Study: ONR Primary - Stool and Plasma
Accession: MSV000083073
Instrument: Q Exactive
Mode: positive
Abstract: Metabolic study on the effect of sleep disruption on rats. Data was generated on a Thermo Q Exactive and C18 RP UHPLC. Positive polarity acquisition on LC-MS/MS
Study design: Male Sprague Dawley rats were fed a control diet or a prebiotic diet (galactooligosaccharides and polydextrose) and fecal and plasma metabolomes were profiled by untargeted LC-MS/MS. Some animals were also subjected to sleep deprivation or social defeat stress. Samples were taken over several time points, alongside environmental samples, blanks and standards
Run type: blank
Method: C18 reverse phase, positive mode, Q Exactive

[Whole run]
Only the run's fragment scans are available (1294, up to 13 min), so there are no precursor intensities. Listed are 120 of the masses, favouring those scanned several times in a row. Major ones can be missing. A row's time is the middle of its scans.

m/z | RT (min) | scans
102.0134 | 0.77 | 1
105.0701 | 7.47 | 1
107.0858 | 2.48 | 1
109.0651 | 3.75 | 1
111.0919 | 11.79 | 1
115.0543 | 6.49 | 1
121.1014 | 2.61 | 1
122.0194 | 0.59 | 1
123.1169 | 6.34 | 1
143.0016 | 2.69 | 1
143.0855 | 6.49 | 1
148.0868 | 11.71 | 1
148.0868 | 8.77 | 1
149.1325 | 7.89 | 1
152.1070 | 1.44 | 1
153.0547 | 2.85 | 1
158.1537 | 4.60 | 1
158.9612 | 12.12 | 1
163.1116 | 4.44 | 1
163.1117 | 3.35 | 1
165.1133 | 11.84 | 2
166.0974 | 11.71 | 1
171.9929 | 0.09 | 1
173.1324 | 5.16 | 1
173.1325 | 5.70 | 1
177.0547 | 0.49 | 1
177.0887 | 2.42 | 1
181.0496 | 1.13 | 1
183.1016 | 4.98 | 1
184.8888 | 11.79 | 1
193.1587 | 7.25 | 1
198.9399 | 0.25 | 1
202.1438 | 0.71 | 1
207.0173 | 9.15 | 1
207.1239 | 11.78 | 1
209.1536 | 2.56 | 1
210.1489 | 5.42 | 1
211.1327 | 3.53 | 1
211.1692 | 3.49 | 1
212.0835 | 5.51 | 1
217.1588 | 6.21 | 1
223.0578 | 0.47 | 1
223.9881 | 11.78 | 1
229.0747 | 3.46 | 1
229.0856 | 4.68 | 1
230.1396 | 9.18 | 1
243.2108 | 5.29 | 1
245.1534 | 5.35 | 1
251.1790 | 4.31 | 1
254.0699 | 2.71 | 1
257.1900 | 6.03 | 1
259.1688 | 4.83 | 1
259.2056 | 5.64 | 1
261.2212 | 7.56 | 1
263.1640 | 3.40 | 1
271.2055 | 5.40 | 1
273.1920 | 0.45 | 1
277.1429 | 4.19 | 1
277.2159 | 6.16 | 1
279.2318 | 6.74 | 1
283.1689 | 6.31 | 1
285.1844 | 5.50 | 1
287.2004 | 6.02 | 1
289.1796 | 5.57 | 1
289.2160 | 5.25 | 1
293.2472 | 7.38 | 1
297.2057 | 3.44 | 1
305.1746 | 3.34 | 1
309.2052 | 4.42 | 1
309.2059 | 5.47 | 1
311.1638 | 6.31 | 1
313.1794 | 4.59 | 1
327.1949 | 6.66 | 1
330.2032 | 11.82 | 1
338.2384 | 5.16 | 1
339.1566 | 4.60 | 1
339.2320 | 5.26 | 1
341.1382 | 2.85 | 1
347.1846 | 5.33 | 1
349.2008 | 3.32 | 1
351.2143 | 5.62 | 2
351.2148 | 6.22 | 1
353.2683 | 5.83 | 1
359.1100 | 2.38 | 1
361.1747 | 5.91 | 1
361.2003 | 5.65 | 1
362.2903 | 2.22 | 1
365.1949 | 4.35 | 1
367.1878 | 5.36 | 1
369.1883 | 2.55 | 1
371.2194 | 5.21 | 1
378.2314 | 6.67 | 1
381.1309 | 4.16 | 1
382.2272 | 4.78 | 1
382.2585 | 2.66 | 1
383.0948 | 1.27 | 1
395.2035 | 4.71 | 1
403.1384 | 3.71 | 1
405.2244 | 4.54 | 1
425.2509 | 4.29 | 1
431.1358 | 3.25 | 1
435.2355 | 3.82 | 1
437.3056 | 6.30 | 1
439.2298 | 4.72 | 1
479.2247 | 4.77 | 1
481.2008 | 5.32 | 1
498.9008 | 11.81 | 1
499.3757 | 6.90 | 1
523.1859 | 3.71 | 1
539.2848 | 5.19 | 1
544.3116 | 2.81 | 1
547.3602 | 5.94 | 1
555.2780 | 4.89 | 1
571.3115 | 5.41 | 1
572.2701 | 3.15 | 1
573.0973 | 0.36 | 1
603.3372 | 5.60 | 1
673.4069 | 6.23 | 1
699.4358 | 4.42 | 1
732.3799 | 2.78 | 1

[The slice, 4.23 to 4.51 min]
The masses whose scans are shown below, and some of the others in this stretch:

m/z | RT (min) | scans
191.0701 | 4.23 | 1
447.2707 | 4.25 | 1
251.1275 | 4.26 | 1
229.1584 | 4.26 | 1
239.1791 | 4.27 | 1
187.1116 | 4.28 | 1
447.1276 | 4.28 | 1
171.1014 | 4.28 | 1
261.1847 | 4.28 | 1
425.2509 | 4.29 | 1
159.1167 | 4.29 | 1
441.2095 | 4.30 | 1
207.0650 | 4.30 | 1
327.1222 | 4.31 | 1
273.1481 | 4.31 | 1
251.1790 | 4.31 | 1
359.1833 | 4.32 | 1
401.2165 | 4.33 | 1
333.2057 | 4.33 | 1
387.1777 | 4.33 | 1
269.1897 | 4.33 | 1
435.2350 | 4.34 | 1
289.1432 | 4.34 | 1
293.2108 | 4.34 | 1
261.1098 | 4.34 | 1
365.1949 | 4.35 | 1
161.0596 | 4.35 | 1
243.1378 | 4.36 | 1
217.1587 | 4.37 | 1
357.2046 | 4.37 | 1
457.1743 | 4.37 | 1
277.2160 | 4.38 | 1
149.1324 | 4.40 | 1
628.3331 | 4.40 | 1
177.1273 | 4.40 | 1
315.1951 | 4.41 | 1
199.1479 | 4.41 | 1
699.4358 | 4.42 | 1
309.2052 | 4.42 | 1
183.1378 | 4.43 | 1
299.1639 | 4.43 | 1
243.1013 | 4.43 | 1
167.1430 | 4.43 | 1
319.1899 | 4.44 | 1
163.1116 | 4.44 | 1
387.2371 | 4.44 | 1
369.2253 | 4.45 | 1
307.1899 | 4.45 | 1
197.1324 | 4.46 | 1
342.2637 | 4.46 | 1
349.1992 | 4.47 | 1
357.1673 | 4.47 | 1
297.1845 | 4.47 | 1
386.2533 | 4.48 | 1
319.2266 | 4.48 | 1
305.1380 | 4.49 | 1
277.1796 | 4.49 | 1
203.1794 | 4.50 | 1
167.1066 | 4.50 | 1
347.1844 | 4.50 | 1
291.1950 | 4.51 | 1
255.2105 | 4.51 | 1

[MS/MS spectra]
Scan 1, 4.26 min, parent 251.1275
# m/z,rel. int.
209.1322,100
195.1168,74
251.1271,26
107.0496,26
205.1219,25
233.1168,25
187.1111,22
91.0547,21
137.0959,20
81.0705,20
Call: Likely formula C14H18O4 ([M+H]+, ion C14H19O4+).
Peak assignments: 81.0705 C6H9+; 91.0547 C7H7+; 107.0496 C7H7O+; 137.0959 C9H13O+; 187.1111 C13H15O+ (loss of CH2O2 + H2O); 205.1219 C13H17O2+ (loss of CH2O2); 233.1168 C14H17O3+ (loss of H2O); 251.1271 precursor

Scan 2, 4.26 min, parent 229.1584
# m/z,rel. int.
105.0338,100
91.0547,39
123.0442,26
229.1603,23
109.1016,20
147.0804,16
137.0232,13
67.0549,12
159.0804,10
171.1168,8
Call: Ion formula C16H21O+; adduct and structure open. This scan alone may not settle the call.
Peak assignments: 67.0549 C5H7+; 91.0547 C7H7+; 105.0338 C7H5O+; 109.1016 C8H13+; 147.0804 C10H11O+ (loss of C6H10); 159.0804 C11H11O+ (loss of C5H10); 171.1168 C13H15+ (loss of C3H6O); 229.1603 precursor

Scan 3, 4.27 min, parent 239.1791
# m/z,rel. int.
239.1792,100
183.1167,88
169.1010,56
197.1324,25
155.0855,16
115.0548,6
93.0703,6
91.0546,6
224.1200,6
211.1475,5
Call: Ion formula C18H23+; adduct and structure open.
Peak assignments: 91.0546 C7H7+; 93.0703 C7H9+; 115.0548 C9H7+; 155.0855 C12H11+ (loss of C6H12); 169.1010 C13H13+ (loss of C5H10); 183.1167 C14H15+ (loss of C4H8); 197.1324 C15H17+ (loss of C3H6); 211.1475 C16H19+ (loss of C2H4); 239.1792 precursor

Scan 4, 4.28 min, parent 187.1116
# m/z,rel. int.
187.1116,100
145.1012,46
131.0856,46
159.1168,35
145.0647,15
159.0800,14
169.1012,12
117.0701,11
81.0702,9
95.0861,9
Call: Ion formula C13H15O+; adduct and structure open.
Peak assignments: 81.0702 C6H9+; 95.0861 C7H11+ (loss of C6H4O); 117.0701 C9H9+ (loss of C4H6O); 131.0856 C10H11+ (loss of C3H4O); 145.0647 C10H9O+ (loss of C3H6); 145.1012 C11H13+ (loss of C2H2O); 159.0800 C11H11O+ (loss of C2H4); 159.1168 C12H15+ (loss of CO); 169.1012 C13H13+ (loss of H2O); 187.1116 precursor

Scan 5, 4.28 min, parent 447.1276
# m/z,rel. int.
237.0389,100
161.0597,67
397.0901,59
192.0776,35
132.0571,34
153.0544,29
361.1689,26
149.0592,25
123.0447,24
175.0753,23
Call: Candidate ion formulas, none certain: C16H24N4O9P+, score 0.17. Fragments with one fitting formula: 153.0544 C8H9O3+, 123.0447 C7H7O2+.

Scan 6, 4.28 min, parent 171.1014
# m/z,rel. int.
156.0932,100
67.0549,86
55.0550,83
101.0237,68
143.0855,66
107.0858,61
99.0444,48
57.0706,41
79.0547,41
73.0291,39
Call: Likely formula C9H14O3 ([M+H]+, ion C9H15O3+).
Peak assignments: 55.0550 C4H7+; 57.0706 C4H9+; 67.0549 C5H7+; 73.0291 C3H5O2+ (loss of C6H10O); 79.0547 C6H7+ (loss of C3H8O3); 99.0444 C5H7O2+ (loss of C4H8O); 101.0237 C4H5O3+ (loss of C5H10); 107.0858 C8H11+ (loss of CH2O2 + H2O)

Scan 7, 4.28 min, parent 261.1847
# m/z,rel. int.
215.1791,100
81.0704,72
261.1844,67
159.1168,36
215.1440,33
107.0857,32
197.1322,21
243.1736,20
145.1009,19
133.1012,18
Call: Ion formula C17H25O2+; adduct and structure open.
Peak assignments: 81.0704 C6H9+; 107.0857 C8H11+; 133.1012 C10H13+; 145.1009 C11H13+; 159.1168 C12H15+; 197.1322 C15H17+; 215.1440 C15H19O+ (loss of C2H6O); 215.1791 C16H23+ (loss of CH2O2); 261.1844 precursor

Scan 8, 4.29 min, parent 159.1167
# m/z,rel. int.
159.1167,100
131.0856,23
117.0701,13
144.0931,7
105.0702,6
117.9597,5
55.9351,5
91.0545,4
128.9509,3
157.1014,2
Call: Ion formula C12H15+; adduct and structure open.
Peak assignments: 91.0545 C7H7+ (loss of C5H8); 105.0702 C8H9+ (loss of C4H6); 117.0701 C9H9+ (loss of C3H6); 131.0856 C10H11+ (loss of C2H4); 144.0931 C11H12+•; 159.1167 precursor
Candidates for C12H16O [M+H-H2O]+, with the chance of each: 4,6-dimethyl-1,2,3,4-tetrahydronaphthalen-1-ol, Cc1ccc2c(c1)C(C)CCC2O 0.09; 1,6-dimethyl-3,4-dihydro-2H-naphthalen-1-ol, Cc1ccc2c(c1)CCCC2(C)O 0.09; 4,5-dimethyl-1,2,3,4-tetrahydronaphthalen-1-ol, Cc1cccc2c1C(C)CCC2O 0.05; 2,2,5-trimethyl-1,3-dihydroinden-1-ol, Cc1ccc2c(c1)CC(C)(C)C2O 0.03; none of these 0.74

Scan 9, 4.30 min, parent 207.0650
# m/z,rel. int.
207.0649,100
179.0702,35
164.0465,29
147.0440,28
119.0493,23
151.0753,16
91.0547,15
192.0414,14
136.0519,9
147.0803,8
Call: Likely formula C11H10O4 ([M+H]+, ion C11H11O4+).
Peak assignments: 91.0547 C7H7+; 119.0493 C8H7O+ (loss of C3H4O3); 136.0519 C8H8O2+•; 147.0440 C9H7O2+ (loss of C2H4O2); 151.0753 C9H11O2+ (loss of C2O2); 164.0465 C9H8O3+•; 179.0702 C10H11O3+ (loss of CO); 192.0414 C10H8O4+•; 207.0649 precursor

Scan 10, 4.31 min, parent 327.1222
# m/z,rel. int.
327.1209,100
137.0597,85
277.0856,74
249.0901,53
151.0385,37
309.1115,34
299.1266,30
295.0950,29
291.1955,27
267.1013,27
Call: Ion formula C19H19O5+; adduct and structure open.
Peak assignments: 137.0597 C8H9O2+; 151.0385 C8H7O3+; 267.1013 C17H15O3+ (loss of C2H4O2); 277.0856 C18H13O3+; 327.1209 precursor

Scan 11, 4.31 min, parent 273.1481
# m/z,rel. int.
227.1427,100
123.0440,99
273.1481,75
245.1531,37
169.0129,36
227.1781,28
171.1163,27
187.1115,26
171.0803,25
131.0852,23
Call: Ion formula C17H21O3+; adduct and structure open.
Peak assignments: 123.0440 C7H7O2+; 131.0852 C10H11+; 171.0803 C12H11O+; 171.1163 C13H15+; 187.1115 C13H15O+ (loss of C4H6O2); 227.1427 C16H19O+ (loss of CH2O2); 245.1531 C16H21O2+ (loss of CO); 273.1481 precursor

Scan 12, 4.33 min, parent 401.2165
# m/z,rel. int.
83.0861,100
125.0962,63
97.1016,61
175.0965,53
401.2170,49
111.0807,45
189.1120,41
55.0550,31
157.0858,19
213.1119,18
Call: Best ion formula, uncertain: C20H33O8+.
Peak assignments: 55.0550 C4H7+; 83.0861 C6H11+; 97.1016 C7H13+; 111.0807 C7H11O+; 125.0962 C8H13O+; 157.0858 C8H13O3+; 175.0965 C8H15O4+; 189.1120 C9H17O4+; 213.1119 C11H17O4+; 401.2170 precursor

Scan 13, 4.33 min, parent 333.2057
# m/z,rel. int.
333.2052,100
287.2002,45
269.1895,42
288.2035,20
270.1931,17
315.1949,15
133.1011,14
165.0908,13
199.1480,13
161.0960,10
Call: Likely formula C20H28O4 ([M+H]+, ion C20H29O4+).
Peak assignments: 133.1011 C10H13+; 161.0960 C11H13O+; 165.0908 C10H13O2+; 199.1480 C15H19+; 269.1895 C19H25O+ (loss of CH2O2 + H2O); 287.2002 C19H27O2+ (loss of CH2O2); 333.2052 precursor

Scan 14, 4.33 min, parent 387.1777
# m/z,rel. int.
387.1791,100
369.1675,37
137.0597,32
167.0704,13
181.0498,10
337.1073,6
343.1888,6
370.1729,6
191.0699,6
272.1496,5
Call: Best ion formula, uncertain: C20H28NaO6+.
Peak assignments: 137.0597 C8H9O2+; 167.0704 C9H11O3+; 181.0498 C9H9O4+; 191.0699 C11H11O3+; 343.1888 C19H28NaO4+ (loss of CO2); 369.1675 C20H26NaO5+ (loss of H2O); 387.1791 precursor

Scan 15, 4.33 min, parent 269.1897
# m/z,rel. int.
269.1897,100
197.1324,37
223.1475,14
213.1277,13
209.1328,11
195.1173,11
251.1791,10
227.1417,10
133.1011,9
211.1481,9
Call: Ion formula C19H25O+; adduct and structure open.
Peak assignments: 133.1011 C10H13+; 195.1173 C15H15+ (loss of C4H10O); 197.1324 C15H17+ (loss of C4H8O); 209.1328 C16H17+ (loss of C3H8O); 211.1481 C16H19+ (loss of C3H6O); 213.1277 C15H17O+ (loss of C4H8); 223.1475 C17H19+ (loss of C2H6O); 251.1791 C19H23+ (loss of H2O); 269.1897 precursor

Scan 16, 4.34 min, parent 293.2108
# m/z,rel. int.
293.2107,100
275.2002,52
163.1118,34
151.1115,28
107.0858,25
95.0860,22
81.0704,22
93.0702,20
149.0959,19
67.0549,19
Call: Ion formula C18H29O3+; adduct and structure open.
Peak assignments: 67.0549 C5H7+; 81.0704 C6H9+; 93.0702 C7H9+; 95.0860 C7H11+; 107.0858 C8H11+; 149.0959 C10H13O+; 151.1115 C10H15O+; 163.1118 C11H15O+; 275.2002 C18H27O2+ (loss of H2O); 293.2107 precursor

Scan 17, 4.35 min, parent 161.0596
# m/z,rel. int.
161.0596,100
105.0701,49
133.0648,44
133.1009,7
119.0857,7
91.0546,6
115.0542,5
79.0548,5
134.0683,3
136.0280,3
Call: Ion formula C10H9O2+; adduct and structure open.
Peak assignments: 79.0548 C6H7+ (loss of C4H2O2); 91.0546 C7H7+ (loss of C3H2O2); 105.0701 C8H9+ (loss of C2O2); 115.0542 C9H7+ (loss of CH2O2); 133.0648 C9H9O+ (loss of CO); 161.0596 precursor

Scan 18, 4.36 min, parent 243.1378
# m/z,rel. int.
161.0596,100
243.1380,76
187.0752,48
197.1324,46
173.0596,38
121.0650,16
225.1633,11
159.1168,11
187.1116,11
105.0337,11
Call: Ion formula C16H19O2+; adduct and structure open.
Peak assignments: 105.0337 C7H5O+; 121.0650 C8H9O+; 159.1168 C12H15+ (loss of C4H4O2); 161.0596 C10H9O2+ (loss of C6H10); 173.0596 C11H9O2+ (loss of C5H10); 187.0752 C12H11O2+ (loss of C4H8); 187.1116 C13H15O+ (loss of C3H4O); 197.1324 C15H17+ (loss of CH2O2); 243.1380 precursor

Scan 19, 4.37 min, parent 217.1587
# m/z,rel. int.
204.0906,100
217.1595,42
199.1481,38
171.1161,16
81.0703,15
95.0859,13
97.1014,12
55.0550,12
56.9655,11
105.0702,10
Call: Ion formula C15H21O+; adduct and structure open.

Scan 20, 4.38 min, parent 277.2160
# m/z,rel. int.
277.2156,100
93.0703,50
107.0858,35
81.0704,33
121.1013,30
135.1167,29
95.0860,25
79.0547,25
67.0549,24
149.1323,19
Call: Ion formula C18H29O2+; adduct and structure open.
Peak assignments: 67.0549 C5H7+; 79.0547 C6H7+; 81.0704 C6H9+; 93.0703 C7H9+; 95.0860 C7H11+; 107.0858 C8H11+; 121.1013 C9H13+; 135.1167 C10H15+; 149.1323 C11H17+; 277.2156 precursor

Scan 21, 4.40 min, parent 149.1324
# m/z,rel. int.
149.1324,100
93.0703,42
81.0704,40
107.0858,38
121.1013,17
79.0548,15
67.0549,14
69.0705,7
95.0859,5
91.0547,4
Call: Ion formula C11H17+; adduct and structure open.
Peak assignments: 67.0549 C5H7+ (loss of C6H10); 69.0705 C5H9+ (loss of C6H8); 79.0548 C6H7+ (loss of C5H10); 81.0704 C6H9+ (loss of C5H8); 91.0547 C7H7+ (loss of C4H10); 93.0703 C7H9+ (loss of C4H8); 95.0859 C7H11+ (loss of C4H6); 107.0858 C8H11+ (loss of C3H6); 121.1013 C9H13+ (loss of C2H4); 149.1324 precursor

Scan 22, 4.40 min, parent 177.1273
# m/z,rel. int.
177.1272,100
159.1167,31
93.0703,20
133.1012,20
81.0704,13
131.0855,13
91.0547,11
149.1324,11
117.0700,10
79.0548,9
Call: Ion formula C12H17O+; adduct and structure open.
Peak assignments: 79.0548 C6H7+ (loss of C6H10O); 81.0704 C6H9+ (loss of C6H8O); 91.0547 C7H7+ (loss of C5H10O); 93.0703 C7H9+ (loss of C5H8O); 117.0700 C9H9+ (loss of C3H8O); 131.0855 C10H11+ (loss of C2H6O); 133.1012 C10H13+ (loss of C2H4O); 149.1324 C11H17+ (loss of CO); 159.1167 C12H15+ (loss of H2O); 177.1272 precursor

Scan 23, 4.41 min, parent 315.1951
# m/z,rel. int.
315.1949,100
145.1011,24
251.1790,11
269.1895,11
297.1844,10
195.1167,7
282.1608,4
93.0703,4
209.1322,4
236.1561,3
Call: Ion formula C20H27O3+; adduct and structure open. Likely class: Prenol lipids.
Peak assignments: 93.0703 C7H9+; 145.1011 C11H13+; 195.1167 C15H15+; 209.1322 C16H17+; 236.1561 C18H20+•; 251.1790 C19H23+ (loss of CH2O2 + H2O); 269.1895 C19H25O+ (loss of CH2O2); 297.1844 C20H25O2+ (loss of H2O); 315.1949 precursor

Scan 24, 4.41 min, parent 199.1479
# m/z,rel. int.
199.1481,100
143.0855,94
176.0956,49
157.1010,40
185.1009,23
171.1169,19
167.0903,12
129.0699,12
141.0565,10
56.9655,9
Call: Ion formula C15H19+; adduct and structure open.
Peak assignments: 129.0699 C10H9+ (loss of C5H10); 143.0855 C11H11+ (loss of C4H8); 157.1010 C12H13+ (loss of C3H6); 171.1169 C13H15+ (loss of C2H4); 199.1481 precursor

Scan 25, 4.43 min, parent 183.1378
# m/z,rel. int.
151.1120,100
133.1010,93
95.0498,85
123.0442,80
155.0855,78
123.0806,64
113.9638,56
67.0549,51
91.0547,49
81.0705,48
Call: Tentatively the lipid FA 10:2 methyl ester (C11H18O2, [M+H]+).
Peak assignments: 67.0549 C5H7+; 81.0705 C6H9+; 91.0547 C7H7+; 95.0498 C6H7O+ (loss of C5H12O); 123.0806 C8H11O+ (loss of C3H8O); 133.1010 C10H13+; 151.1120 C10H15O+ (loss of CH4O)

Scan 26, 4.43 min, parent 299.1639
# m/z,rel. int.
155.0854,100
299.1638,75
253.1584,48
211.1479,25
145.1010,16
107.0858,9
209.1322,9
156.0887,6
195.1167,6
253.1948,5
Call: Ion formula C19H23O3+; adduct and structure open.
Peak assignments: 107.0858 C8H11+; 145.1010 C11H13+; 155.0854 C12H11+; 195.1167 C15H15+; 209.1322 C16H17+ (loss of C3H6O3); 211.1479 C16H19+ (loss of C3H4O3); 253.1584 C18H21O+ (loss of CH2O2); 299.1638 precursor

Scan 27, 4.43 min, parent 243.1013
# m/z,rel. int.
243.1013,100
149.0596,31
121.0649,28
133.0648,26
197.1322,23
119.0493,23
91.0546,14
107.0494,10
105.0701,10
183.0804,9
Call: Ion formula C15H15O3+; adduct and structure open. Likely class: Stilbenes.
Peak assignments: 91.0546 C7H7+; 105.0701 C8H9+; 107.0494 C7H7O+; 119.0493 C8H7O+; 121.0649 C8H9O+; 133.0648 C9H9O+; 149.0596 C9H9O2+ (loss of C6H6O); 183.0804 C13H11O+ (loss of C2H4O2); 243.1013 precursor

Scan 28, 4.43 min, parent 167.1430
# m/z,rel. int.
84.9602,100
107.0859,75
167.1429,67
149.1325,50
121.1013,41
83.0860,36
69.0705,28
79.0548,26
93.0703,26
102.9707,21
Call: Likely formula C11H18O ([M+H]+, ion C11H19O+).
Peak assignments: 69.0705 C5H9+ (loss of C6H10O); 79.0548 C6H7+ (loss of C5H12O); 83.0860 C6H11+ (loss of C5H8O); 93.0703 C7H9+ (loss of C4H10O); 107.0859 C8H11+ (loss of C3H8O); 121.1013 C9H13+ (loss of C2H6O); 149.1325 C11H17+ (loss of H2O); 167.1429 precursor

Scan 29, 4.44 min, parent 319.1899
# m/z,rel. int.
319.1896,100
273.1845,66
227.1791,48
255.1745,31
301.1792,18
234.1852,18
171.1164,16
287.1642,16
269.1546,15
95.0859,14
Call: Ion formula C19H27O4+; adduct and structure open.
Peak assignments: 95.0859 C7H11+; 171.1164 C13H15+; 227.1791 C17H23+ (loss of C2H4O4); 255.1745 C18H23O+ (loss of CH2O2 + H2O); 269.1546 C18H21O2+; 273.1845 C18H25O2+ (loss of CH2O2); 287.1642 C18H23O3+ (loss of CH4O); 319.1896 precursor

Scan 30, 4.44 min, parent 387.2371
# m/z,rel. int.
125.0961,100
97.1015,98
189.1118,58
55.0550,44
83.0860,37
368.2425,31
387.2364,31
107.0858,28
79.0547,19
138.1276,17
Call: Ion formula C20H35O7+; adduct and structure open.
Peak assignments: 55.0550 C4H7+; 79.0547 C6H7+; 83.0860 C6H11+; 97.1015 C7H13+; 107.0858 C8H11+; 125.0961 C8H13O+; 189.1118 C9H17O4+; 387.2364 precursor

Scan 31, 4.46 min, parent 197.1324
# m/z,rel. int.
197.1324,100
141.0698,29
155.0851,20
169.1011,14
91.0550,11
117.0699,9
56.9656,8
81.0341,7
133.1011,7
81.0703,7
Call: Ion formula C15H17+; adduct and structure open.
Peak assignments: 81.0703 C6H9+; 91.0550 C7H7+; 117.0699 C9H9+ (loss of C6H8); 133.1011 C10H13+ (loss of C5H4); 141.0698 C11H9+ (loss of C4H8); 155.0851 C12H11+ (loss of C3H6); 169.1011 C13H13+ (loss of C2H4); 197.1324 precursor

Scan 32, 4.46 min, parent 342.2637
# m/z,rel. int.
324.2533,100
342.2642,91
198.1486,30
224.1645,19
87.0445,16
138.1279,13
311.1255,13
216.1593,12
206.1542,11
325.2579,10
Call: Ion formula C19H36NO4+; adduct and structure open.
Peak assignments: 87.0445 C4H7O2+; 138.1279 C9H16N+; 198.1486 C11H20NO2+; 216.1593 C11H22NO3+; 224.1645 C13H22NO2+; 324.2533 C19H34NO3+ (loss of H2O); 342.2642 precursor

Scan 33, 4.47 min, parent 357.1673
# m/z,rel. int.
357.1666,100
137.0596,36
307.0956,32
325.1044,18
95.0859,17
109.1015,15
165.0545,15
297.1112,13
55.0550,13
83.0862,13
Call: Best ion formula, uncertain: C19H26NaO5+.
Peak assignments: 55.0550 C4H7+; 83.0862 C6H11+; 95.0859 C7H11+; 109.1015 C8H13+; 137.0596 C8H9O2+; 165.0545 C9H9O3+; 357.1666 precursor

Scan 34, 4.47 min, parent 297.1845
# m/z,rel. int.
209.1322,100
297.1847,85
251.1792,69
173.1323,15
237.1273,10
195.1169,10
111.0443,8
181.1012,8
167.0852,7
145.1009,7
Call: Ion formula C20H25O2+; adduct and structure open.
Peak assignments: 111.0443 C6H7O2+; 145.1009 C11H13+; 167.0852 C13H11+; 173.1323 C13H17+; 181.1012 C14H13+; 195.1169 C15H15+; 209.1322 C16H17+ (loss of C4H8O2); 237.1273 C17H17O+ (loss of C3H8O); 251.1792 C19H23+ (loss of CH2O2); 297.1847 precursor

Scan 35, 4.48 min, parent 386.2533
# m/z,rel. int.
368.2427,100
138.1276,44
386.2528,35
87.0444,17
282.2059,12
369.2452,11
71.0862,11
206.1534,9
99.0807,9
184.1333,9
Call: Likely formula C20H35NO6 ([M+H]+, ion C20H36NO6+).
Peak assignments: 71.0862 C5H11+; 87.0444 C4H7O2+; 99.0807 C6H11O+; 138.1276 C9H16N+; 184.1333 C10H18NO2+; 206.1534 C13H20NO+; 282.2059 C16H28NO3+; 368.2427 C20H34NO5+ (loss of H2O); 386.2528 precursor

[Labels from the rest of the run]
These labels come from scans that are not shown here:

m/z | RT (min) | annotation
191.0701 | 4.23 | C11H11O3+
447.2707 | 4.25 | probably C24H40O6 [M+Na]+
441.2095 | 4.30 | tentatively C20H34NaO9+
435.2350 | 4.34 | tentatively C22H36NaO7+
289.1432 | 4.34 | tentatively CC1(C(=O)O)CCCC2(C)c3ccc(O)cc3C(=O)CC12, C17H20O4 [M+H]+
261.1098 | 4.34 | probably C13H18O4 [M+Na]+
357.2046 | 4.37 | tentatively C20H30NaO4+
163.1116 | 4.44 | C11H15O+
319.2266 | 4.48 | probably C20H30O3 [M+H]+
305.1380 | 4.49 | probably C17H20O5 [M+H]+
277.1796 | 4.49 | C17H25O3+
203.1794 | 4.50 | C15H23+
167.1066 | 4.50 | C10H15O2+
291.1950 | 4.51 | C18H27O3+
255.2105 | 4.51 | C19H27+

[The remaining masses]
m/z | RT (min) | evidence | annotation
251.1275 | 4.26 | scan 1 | probably C14H18O4 [M+H]+
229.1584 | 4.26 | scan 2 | probably C16H21O+
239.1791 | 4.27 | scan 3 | C18H23+
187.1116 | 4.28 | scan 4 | C13H15O+
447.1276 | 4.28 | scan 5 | unassigned
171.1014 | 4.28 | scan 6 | probably C9H14O3 [M+H]+
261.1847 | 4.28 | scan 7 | C17H25O2+
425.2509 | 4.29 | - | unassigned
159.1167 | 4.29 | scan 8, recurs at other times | C12H15+ (perhaps background, or a peak's tail)
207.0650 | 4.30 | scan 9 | probably C11H10O4 [M+H]+
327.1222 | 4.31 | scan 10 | C19H19O5+
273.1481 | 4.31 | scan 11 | C17H21O3+
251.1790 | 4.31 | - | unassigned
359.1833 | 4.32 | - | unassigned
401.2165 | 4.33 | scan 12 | tentatively C20H33O8+
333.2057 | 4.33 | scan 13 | probably C20H28O4 [M+H]+
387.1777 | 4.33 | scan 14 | tentatively C20H28NaO6+
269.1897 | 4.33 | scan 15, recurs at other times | C19H25O+ (perhaps background, or a peak's tail)
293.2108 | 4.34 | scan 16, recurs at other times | C18H29O3+ (perhaps background, or a peak's tail)
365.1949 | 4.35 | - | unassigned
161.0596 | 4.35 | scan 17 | C10H9O2+
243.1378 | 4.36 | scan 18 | C16H19O2+
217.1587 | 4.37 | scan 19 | probably C15H21O+
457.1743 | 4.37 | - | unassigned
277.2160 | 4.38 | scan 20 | C18H29O2+
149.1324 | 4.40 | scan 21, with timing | probably [M+H-H2O]+ of the molecule that gives 167.1430 (C11H18O)
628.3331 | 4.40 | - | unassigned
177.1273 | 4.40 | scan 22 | C12H17O+
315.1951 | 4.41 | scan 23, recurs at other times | C20H27O3+ (perhaps background, or a peak's tail)
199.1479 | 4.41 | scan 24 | C15H19+
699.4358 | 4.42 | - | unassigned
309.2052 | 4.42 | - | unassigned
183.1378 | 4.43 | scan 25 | tentatively FA 10:2 methyl ester, C11H18O2 [M+H]+
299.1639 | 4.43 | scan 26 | C19H23O3+
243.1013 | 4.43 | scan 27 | C15H15O3+
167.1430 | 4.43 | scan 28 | probably C11H18O [M+H]+
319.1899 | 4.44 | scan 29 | C19H27O4+
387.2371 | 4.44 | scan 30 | C20H35O7+
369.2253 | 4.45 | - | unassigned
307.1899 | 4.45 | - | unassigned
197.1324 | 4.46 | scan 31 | C15H17+
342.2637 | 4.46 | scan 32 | C19H36NO4+
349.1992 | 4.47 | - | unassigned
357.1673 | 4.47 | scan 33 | tentatively C19H26NaO5+
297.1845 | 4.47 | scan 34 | C20H25O2+
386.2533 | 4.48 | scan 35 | probably C20H35NO6 [M+H]+
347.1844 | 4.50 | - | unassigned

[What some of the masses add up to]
- At 4.43 min, 2 masses probably come from one molecule, C11H18O: 167.1430 [M+H]+ and 149.1324 [M+H-H2O]+.